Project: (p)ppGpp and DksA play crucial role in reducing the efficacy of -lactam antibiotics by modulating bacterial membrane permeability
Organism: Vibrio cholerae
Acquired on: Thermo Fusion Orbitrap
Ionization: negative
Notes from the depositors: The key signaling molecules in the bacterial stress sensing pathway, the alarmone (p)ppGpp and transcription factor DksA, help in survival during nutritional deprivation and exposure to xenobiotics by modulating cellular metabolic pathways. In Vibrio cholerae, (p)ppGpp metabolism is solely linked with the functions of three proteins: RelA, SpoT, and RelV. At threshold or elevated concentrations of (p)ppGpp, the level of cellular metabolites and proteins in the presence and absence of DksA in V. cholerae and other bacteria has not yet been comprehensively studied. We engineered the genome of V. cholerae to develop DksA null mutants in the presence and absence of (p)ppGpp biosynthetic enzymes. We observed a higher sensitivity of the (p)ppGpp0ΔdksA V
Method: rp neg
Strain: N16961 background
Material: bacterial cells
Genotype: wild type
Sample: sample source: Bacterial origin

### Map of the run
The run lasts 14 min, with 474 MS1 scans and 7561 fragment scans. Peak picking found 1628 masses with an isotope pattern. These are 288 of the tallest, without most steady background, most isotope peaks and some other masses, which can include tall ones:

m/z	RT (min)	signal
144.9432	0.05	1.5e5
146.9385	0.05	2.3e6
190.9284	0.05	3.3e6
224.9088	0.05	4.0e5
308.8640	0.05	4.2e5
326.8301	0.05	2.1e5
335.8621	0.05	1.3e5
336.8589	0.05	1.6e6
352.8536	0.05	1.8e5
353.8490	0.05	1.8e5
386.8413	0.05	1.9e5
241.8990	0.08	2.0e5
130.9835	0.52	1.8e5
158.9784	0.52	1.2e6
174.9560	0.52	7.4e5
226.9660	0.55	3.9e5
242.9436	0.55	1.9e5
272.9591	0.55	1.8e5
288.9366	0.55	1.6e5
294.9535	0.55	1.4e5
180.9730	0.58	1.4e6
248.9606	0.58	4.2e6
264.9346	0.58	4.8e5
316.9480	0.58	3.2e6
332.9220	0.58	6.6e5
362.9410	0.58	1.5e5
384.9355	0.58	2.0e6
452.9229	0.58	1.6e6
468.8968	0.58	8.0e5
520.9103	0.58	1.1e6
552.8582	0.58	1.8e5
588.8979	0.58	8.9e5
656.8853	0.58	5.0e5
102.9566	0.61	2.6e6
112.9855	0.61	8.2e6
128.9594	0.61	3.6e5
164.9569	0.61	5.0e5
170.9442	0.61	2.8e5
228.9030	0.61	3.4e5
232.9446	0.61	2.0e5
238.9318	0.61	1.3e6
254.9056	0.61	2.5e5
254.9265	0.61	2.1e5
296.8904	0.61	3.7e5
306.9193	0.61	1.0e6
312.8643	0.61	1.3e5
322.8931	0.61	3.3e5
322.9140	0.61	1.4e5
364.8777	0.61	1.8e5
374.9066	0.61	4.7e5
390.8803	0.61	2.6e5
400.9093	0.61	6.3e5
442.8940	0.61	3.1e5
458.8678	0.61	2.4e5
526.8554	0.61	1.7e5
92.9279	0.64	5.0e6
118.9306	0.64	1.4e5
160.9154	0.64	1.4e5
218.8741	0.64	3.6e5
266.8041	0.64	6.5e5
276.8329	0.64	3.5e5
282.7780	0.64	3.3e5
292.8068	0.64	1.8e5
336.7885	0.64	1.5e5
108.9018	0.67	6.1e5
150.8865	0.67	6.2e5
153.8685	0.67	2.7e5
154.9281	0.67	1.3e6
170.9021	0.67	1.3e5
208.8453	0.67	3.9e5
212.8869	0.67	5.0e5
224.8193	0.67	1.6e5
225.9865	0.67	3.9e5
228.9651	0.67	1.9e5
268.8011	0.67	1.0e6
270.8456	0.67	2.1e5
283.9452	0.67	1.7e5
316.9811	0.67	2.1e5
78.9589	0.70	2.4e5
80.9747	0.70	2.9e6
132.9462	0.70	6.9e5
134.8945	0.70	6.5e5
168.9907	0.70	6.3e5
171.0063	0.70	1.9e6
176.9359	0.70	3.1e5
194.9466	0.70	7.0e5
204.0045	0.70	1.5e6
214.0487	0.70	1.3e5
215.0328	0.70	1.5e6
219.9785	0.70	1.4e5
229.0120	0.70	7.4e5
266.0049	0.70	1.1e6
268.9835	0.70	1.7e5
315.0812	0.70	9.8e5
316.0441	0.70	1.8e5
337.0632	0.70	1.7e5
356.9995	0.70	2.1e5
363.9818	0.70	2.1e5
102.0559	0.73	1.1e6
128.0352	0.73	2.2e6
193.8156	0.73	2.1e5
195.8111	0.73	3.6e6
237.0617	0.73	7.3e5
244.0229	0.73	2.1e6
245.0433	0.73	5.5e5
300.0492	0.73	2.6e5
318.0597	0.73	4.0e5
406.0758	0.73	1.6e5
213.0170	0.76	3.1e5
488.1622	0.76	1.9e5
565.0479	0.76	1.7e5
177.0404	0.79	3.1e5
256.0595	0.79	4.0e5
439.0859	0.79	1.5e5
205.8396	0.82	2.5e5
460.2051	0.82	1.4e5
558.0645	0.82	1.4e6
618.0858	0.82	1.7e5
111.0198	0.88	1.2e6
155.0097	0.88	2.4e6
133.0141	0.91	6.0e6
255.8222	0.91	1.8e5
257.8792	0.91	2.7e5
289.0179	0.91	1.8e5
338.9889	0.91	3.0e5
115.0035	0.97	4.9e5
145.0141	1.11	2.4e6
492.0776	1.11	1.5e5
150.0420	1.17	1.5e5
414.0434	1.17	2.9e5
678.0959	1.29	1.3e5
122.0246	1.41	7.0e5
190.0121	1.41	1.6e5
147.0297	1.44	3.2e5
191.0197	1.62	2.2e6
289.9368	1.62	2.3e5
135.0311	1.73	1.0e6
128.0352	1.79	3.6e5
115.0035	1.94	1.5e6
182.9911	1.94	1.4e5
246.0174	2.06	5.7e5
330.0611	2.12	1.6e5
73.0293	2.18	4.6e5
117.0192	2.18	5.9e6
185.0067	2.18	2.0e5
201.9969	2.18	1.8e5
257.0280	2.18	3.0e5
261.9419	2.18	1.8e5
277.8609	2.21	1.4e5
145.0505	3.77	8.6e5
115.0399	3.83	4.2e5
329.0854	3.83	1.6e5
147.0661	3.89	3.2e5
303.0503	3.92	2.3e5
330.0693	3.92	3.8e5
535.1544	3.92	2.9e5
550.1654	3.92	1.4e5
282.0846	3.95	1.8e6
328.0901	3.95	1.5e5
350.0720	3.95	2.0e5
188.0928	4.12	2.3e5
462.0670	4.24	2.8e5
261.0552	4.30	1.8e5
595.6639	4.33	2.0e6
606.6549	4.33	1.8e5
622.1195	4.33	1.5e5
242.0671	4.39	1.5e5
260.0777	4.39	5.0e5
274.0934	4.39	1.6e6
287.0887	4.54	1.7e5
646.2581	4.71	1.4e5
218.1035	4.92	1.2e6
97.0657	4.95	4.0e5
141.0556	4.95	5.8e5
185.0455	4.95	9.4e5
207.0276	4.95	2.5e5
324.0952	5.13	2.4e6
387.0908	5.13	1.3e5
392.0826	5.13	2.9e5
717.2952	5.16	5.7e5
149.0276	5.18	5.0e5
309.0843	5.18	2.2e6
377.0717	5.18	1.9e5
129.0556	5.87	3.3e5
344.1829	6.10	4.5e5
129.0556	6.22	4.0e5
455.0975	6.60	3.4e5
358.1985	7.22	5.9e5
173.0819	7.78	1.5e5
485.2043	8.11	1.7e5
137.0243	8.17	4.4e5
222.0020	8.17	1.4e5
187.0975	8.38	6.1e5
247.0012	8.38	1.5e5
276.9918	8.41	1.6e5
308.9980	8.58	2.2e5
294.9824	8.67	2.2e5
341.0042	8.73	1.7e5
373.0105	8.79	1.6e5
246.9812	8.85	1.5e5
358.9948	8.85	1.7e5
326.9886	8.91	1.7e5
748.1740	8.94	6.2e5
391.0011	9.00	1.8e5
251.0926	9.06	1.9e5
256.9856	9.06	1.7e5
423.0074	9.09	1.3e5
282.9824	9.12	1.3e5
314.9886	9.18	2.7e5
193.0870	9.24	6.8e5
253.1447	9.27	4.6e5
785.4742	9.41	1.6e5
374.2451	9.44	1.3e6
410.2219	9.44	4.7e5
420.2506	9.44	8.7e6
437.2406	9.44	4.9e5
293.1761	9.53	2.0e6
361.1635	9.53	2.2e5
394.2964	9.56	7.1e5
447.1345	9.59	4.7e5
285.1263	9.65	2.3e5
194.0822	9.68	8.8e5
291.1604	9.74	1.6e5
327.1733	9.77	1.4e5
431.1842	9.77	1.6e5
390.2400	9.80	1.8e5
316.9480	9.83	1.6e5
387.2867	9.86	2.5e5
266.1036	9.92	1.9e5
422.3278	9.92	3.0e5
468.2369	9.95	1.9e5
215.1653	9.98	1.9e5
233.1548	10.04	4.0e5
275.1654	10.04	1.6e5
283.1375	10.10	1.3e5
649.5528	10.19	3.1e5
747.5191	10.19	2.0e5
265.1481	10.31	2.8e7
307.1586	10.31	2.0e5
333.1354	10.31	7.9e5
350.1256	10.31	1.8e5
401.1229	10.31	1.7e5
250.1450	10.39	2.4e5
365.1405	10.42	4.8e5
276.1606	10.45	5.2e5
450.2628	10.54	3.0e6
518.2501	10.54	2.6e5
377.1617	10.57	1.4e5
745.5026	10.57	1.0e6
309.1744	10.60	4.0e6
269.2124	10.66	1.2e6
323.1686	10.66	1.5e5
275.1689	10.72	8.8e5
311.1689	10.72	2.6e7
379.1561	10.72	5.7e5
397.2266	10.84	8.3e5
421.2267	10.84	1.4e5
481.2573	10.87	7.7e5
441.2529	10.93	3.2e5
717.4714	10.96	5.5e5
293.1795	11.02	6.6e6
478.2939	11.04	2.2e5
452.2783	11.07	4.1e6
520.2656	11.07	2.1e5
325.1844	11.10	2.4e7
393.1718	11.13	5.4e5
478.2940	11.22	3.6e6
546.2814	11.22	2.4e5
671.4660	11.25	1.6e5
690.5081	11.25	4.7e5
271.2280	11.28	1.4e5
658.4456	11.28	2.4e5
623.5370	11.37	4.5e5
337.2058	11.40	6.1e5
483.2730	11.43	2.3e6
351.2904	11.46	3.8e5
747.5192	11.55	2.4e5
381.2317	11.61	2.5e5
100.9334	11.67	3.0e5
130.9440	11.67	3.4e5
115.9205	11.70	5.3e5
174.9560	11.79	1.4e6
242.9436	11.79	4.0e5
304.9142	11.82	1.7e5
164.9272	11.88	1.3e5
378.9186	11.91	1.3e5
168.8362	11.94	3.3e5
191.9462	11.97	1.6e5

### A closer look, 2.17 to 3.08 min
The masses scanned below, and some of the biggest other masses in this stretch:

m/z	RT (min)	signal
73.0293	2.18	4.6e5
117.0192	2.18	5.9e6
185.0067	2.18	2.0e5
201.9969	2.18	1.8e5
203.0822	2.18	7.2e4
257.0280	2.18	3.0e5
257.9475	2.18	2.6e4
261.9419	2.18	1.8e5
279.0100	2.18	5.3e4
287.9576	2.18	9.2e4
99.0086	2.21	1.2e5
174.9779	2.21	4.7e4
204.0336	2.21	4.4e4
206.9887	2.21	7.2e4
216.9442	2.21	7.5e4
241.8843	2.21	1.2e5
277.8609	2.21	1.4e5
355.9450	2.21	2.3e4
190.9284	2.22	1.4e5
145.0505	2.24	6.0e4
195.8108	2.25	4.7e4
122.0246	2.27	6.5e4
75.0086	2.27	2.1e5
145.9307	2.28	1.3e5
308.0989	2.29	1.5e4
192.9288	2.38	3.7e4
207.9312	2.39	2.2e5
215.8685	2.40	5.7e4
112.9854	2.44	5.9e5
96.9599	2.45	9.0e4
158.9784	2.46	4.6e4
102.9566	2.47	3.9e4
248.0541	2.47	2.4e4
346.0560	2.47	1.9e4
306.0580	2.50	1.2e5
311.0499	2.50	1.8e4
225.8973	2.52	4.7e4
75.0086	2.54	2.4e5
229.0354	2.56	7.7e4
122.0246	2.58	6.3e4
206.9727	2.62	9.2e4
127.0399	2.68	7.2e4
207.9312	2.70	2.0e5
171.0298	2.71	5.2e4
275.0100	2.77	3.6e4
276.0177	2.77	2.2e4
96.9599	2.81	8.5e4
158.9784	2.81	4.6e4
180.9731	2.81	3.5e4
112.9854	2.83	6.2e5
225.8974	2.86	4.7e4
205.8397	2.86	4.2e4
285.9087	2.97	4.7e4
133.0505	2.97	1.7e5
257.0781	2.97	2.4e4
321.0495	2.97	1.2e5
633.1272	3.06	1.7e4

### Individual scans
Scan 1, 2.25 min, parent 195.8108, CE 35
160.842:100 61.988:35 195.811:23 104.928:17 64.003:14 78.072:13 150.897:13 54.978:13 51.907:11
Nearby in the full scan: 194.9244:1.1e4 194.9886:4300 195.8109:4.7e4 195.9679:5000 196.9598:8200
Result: Likely inorganic or metal-containing ion. (p = 0.80)

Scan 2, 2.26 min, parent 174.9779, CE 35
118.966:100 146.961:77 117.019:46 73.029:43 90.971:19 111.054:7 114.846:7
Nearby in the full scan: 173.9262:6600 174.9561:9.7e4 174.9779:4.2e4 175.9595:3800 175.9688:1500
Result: No confident match or formula. The spectrum may be mixed.

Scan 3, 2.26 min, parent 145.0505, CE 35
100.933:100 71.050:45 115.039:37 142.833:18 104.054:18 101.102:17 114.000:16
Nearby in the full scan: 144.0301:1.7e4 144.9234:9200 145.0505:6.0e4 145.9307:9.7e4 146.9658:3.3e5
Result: Ion formula C6H9O4-; adduct and structure open. Some main peaks are unassigned, so the spectrum may be mixed.

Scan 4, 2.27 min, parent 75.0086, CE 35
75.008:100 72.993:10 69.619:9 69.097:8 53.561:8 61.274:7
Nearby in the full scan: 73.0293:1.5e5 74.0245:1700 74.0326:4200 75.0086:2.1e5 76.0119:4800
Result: Ion formula C2H3O3-; adduct and structure open. A better scan would help confirm this.

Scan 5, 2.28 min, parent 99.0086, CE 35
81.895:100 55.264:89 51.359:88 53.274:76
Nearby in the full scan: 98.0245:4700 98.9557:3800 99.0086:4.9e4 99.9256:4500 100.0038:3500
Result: Best ion formula, uncertain: C4H3O3-. Another ion of the same compound would help confirm this. Some main peaks are unassigned, so the spectrum may be mixed.

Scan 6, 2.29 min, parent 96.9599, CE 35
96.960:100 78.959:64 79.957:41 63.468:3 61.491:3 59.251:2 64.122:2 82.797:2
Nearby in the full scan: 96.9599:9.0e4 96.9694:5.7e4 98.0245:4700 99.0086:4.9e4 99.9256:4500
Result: Likely inorganic or metal-containing ion. A better scan would help confirm this. (p = 0.78)

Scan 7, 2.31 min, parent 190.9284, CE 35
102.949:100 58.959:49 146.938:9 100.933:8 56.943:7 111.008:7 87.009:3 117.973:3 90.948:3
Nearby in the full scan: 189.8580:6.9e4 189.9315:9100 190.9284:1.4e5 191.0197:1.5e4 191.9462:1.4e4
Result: Likely inorganic or metal-containing ion. (p = 0.80)

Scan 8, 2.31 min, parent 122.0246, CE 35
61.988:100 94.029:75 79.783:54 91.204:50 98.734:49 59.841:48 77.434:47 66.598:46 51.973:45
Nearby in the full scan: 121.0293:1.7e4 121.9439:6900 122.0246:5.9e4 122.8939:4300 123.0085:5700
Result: Best ion formula, uncertain: C6H4NO2-. A better scan would help confirm this. Some main peaks are unassigned, so the spectrum may be mixed.

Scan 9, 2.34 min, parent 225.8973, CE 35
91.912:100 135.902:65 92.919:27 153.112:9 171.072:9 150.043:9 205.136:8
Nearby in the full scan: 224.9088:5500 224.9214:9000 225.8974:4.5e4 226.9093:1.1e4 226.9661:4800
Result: Likely inorganic or metal-containing ion. (p = 0.80)

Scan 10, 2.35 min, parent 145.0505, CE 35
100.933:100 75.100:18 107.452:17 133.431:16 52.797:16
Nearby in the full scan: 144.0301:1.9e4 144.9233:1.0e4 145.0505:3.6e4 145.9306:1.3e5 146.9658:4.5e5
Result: Ion formula C6H9O4-; adduct and structure open. A better scan would help confirm this. Some main peaks are unassigned, so the spectrum may be mixed.

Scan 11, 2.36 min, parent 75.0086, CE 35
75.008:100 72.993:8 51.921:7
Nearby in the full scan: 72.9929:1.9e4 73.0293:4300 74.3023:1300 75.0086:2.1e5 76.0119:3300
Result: Ion formula C2H3O3-; adduct and structure open. A better scan would help confirm this.

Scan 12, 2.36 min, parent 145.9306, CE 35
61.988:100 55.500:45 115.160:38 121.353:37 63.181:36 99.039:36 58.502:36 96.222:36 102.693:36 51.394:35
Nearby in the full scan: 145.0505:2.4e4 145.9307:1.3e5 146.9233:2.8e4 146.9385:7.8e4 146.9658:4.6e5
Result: Likely inorganic or metal-containing ion. A better scan would help confirm this. (p = 0.78)

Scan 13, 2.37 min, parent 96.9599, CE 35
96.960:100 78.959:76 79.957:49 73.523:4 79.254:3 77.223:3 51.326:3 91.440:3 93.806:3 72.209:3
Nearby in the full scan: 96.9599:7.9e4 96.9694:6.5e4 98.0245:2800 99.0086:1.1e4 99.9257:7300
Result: Likely inorganic or metal-containing ion. A better scan would help confirm this. (p = 0.78)

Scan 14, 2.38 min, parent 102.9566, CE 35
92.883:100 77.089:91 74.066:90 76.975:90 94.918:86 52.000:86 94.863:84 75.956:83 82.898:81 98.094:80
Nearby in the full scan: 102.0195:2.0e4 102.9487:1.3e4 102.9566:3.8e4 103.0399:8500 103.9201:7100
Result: Likely inorganic or metal-containing ion. (p = 0.65)

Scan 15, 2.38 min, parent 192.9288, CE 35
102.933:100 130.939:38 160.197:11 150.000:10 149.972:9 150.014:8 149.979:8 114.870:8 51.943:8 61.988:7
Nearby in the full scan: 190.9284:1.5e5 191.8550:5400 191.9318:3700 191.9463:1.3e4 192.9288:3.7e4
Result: Likely inorganic or metal-containing ion. (p = 0.80)

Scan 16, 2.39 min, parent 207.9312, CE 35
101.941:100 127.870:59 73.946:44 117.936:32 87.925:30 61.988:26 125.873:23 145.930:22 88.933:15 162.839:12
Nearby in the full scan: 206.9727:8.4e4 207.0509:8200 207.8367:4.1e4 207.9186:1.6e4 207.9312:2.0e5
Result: Likely inorganic or metal-containing ion. (p = 0.80)

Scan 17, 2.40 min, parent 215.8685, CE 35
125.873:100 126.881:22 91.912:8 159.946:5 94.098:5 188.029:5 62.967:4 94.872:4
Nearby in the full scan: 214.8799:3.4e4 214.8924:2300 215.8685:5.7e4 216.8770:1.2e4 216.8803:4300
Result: Likely inorganic or metal-containing ion. (p = 0.80)

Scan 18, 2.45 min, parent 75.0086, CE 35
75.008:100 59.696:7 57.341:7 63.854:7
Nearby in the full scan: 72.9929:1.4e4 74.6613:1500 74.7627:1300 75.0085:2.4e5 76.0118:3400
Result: Ion formula C2H3O3-; adduct and structure open. A better scan would help confirm this.

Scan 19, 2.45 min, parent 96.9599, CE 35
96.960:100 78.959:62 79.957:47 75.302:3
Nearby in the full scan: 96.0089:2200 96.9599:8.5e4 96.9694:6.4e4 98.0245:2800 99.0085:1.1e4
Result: Likely inorganic or metal-containing ion. A better scan would help confirm this. (p = 0.78)

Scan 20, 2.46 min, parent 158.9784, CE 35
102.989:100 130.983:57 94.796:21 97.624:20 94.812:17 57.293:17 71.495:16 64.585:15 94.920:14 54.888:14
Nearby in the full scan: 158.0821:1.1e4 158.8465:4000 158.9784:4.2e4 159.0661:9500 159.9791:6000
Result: Reads as magnesium adduct ion (MgC3H3O6-). A better scan would help confirm this. (p = 0.84)

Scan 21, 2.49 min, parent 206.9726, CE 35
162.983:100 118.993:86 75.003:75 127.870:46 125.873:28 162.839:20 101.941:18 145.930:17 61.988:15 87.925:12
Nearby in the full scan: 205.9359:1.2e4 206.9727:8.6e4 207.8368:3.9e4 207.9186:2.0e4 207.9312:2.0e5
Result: Likely inorganic or metal-containing ion. (p = 0.80)

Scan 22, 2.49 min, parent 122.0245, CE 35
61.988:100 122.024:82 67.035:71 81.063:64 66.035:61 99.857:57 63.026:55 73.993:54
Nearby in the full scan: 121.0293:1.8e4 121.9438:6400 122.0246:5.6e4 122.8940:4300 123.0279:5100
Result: Best ion formula, uncertain: C6H4NO2-. A better scan would help confirm this. Some main peaks are unassigned, so the spectrum may be mixed.

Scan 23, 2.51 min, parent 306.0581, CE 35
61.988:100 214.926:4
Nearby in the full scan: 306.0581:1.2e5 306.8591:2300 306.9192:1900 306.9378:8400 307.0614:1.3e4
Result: Candidate ion formulas, none certain: C9H12N3O9- 0.89; C15H10F2NO4- 0.09.

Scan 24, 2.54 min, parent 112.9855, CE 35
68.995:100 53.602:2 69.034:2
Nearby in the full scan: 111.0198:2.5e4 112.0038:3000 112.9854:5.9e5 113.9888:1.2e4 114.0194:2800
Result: Likely Trifluoroacetic acid, O=C(O)C(F)(F)F (C2HF3O2, [M-H]-). A better scan would help confirm this. (p = 0.77).
Annotated peaks:
  68.995: CF3-
Possible structures for C2HF3O2 [M-H]- (probability):
  Trifluoroacetic acid, O=C(O)C(F)(F)F (77%)
  not listed (23%)

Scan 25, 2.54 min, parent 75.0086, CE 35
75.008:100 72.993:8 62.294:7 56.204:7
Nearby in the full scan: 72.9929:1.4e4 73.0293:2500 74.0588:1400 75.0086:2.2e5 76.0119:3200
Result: Ion formula C2H3O3-; adduct and structure open. A better scan would help confirm this.

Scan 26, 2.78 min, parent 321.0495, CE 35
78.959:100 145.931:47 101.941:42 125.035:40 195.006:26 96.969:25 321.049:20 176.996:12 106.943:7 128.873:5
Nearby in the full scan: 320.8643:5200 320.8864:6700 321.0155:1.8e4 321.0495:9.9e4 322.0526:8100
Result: Ion formula C10H14N2O8P-; adduct and structure open. (p = 1.00).
Annotated peaks:
  78.959: O3P-
  96.969: H2O4P-
  125.035: C5H5N2O2-
  176.996: C5H6O5P-
  195.006: C5H8O6P-
  321.049: C10H14N2O8P- precursor

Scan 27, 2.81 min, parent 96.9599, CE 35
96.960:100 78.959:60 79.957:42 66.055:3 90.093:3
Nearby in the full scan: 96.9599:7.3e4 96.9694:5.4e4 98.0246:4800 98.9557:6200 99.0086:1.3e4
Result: Likely inorganic or metal-containing ion. A better scan would help confirm this. (p = 0.78)

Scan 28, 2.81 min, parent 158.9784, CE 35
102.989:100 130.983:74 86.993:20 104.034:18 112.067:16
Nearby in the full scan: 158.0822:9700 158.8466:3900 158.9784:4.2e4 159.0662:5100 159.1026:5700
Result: Reads as magnesium adduct ion (MgC3H3O6-). (p = 0.86)

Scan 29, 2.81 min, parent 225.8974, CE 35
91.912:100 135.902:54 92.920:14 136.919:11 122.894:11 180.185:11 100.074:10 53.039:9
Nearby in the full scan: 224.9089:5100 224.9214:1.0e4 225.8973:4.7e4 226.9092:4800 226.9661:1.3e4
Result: Likely inorganic or metal-containing ion. (p = 0.80)

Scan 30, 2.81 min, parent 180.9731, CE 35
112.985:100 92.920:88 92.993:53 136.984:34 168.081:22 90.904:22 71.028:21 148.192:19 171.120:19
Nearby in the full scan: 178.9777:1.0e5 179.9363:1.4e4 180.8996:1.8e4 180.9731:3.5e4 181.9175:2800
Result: Best ion formula, uncertain: C3HF3NaO4-. Another ion of the same compound would help confirm this. Some main peaks are unassigned, so the spectrum may be mixed.

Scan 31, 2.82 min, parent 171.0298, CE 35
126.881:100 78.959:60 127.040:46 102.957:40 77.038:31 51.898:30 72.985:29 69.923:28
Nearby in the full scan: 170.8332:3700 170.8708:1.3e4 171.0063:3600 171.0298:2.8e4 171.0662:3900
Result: Best ion formula, uncertain: C7H7O5-. Some main peaks are unassigned, so the spectrum may be mixed. The spectrum may be mixed.

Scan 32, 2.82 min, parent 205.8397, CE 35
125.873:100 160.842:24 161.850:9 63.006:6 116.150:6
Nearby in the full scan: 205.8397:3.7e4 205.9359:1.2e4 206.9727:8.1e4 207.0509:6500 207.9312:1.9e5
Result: Likely inorganic or metal-containing ion. (p = 0.80)

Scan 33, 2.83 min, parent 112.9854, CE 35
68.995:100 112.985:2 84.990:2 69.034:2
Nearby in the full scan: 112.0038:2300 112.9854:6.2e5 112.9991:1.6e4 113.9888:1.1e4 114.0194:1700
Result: Likely Trifluoroacetic acid, O=C(O)C(F)(F)F (C2HF3O2, [M-H]-). (p = 0.81).
Annotated peaks:
  68.995: CF3-
  112.985: C2F3O2- precursor
Possible structures for C2HF3O2 [M-H]- (probability):
  Trifluoroacetic acid, O=C(O)C(F)(F)F (81%)
  not listed (19%)

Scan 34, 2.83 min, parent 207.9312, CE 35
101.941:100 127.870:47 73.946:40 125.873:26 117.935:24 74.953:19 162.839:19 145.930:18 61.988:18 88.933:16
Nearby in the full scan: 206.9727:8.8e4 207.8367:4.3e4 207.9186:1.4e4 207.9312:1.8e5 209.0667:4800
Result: Likely inorganic or metal-containing ion. (p = 0.80)

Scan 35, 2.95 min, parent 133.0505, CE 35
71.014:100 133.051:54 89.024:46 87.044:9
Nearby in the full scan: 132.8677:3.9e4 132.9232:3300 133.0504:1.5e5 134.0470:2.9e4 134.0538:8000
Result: Ion formula C5H9O4-; adduct and structure open. (p = 0.96).
Annotated peaks:
  71.014: C3H3O2-
  87.044: C4H7O2-
  89.024: C3H5O3-
  133.051: C5H9O4- precursor

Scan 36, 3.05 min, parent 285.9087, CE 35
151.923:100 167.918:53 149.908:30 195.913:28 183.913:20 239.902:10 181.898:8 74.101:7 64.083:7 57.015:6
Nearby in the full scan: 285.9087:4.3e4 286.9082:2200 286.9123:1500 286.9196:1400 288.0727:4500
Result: Likely inorganic or metal-containing ion. (p = 0.80)

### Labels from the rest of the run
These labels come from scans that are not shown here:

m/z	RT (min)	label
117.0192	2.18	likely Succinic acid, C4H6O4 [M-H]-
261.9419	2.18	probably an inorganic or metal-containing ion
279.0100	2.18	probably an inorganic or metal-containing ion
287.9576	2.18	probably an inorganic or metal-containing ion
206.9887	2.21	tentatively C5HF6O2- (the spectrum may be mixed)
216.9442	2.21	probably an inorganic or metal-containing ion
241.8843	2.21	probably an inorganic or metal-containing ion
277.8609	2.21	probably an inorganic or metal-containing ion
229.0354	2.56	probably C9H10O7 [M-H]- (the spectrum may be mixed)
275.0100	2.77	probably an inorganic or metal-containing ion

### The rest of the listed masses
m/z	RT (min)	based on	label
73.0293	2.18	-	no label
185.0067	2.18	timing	probably [M-H+HCOONa]- of the molecule that gives 117.0192 (likely Succinic acid)
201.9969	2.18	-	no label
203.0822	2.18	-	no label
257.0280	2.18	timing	probably [2M+Na-2H]- of the molecule that gives 117.0192 (likely Succinic acid)
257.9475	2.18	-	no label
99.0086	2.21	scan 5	tentatively C4H3O3- (the spectrum may be mixed)
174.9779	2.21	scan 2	no label
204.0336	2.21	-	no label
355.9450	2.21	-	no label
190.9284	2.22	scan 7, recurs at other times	probably an inorganic or metal-containing ion (perhaps background, or a peak's tail)
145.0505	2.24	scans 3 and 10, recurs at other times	probably C6H9O4- (the spectrum may be mixed) (perhaps background, or a peak's tail)
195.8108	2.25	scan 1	probably an inorganic or metal-containing ion
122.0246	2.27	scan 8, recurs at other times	tentatively C6H4NO2- (the spectrum may be mixed) (perhaps background, or a peak's tail)
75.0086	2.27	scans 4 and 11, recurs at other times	probably C2H3O3- (perhaps background, or a peak's tail)
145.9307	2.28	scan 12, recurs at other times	probably an inorganic or metal-containing ion (perhaps background, or a peak's tail)
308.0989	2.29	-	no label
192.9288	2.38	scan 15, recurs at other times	probably an inorganic or metal-containing ion (perhaps background, or a peak's tail)
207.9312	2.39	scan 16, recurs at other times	probably an inorganic or metal-containing ion (perhaps background, or a peak's tail)
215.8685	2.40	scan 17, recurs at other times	probably an inorganic or metal-containing ion (perhaps background, or a peak's tail)
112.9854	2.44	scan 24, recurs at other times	likely Trifluoroacetic acid, C2HF3O2 [M-H]-, usually a lab contaminant (perhaps background, or a peak's tail)
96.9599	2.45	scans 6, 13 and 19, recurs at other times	probably an inorganic or metal-containing ion (perhaps background, or a peak's tail)
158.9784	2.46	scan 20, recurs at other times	probably a magnesium adduct ion (perhaps background, or a peak's tail)
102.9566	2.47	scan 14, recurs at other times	probably an inorganic or metal-containing ion (perhaps background, or a peak's tail)
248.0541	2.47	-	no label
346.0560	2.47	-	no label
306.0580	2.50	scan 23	no label
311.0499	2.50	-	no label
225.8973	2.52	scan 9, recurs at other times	probably an inorganic or metal-containing ion (perhaps background, or a peak's tail)
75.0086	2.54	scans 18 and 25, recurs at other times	probably C2H3O3- (perhaps background, or a peak's tail)
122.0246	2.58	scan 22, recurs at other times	tentatively C6H4NO2- (the spectrum may be mixed) (perhaps background, or a peak's tail)
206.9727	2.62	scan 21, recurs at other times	probably an inorganic or metal-containing ion (perhaps background, or a peak's tail)
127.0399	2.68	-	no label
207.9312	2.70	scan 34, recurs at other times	probably an inorganic or metal-containing ion (perhaps background, or a peak's tail)
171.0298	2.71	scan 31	tentatively C7H7O5- (the spectrum may be mixed)
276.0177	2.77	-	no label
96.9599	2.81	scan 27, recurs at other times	probably an inorganic or metal-containing ion (perhaps background, or a peak's tail)
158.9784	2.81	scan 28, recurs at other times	probably a magnesium adduct ion (perhaps background, or a peak's tail)
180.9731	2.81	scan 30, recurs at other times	tentatively C3HF3NaO4- (the spectrum may be mixed) (perhaps background, or a peak's tail)
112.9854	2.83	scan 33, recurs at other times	likely Trifluoroacetic acid, C2HF3O2 [M-H]-, usually a lab contaminant (perhaps background, or a peak's tail)
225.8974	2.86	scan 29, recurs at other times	probably an inorganic or metal-containing ion (perhaps background, or a peak's tail)
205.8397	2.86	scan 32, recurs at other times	probably an inorganic or metal-containing ion (perhaps background, or a peak's tail)
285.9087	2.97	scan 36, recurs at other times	probably an inorganic or metal-containing ion (perhaps background, or a peak's tail)
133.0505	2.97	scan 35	C5H9O4-
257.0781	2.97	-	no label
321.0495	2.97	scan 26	C10H14N2O8P-
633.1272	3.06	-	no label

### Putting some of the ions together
- At 2.18 min, 3 masses probably come from one molecule, likely Succinic acid (C4H6O4): 117.0192 [M-H]-, 185.0067 [M-H+HCOONa]- and 257.0280 [2M+Na-2H]-.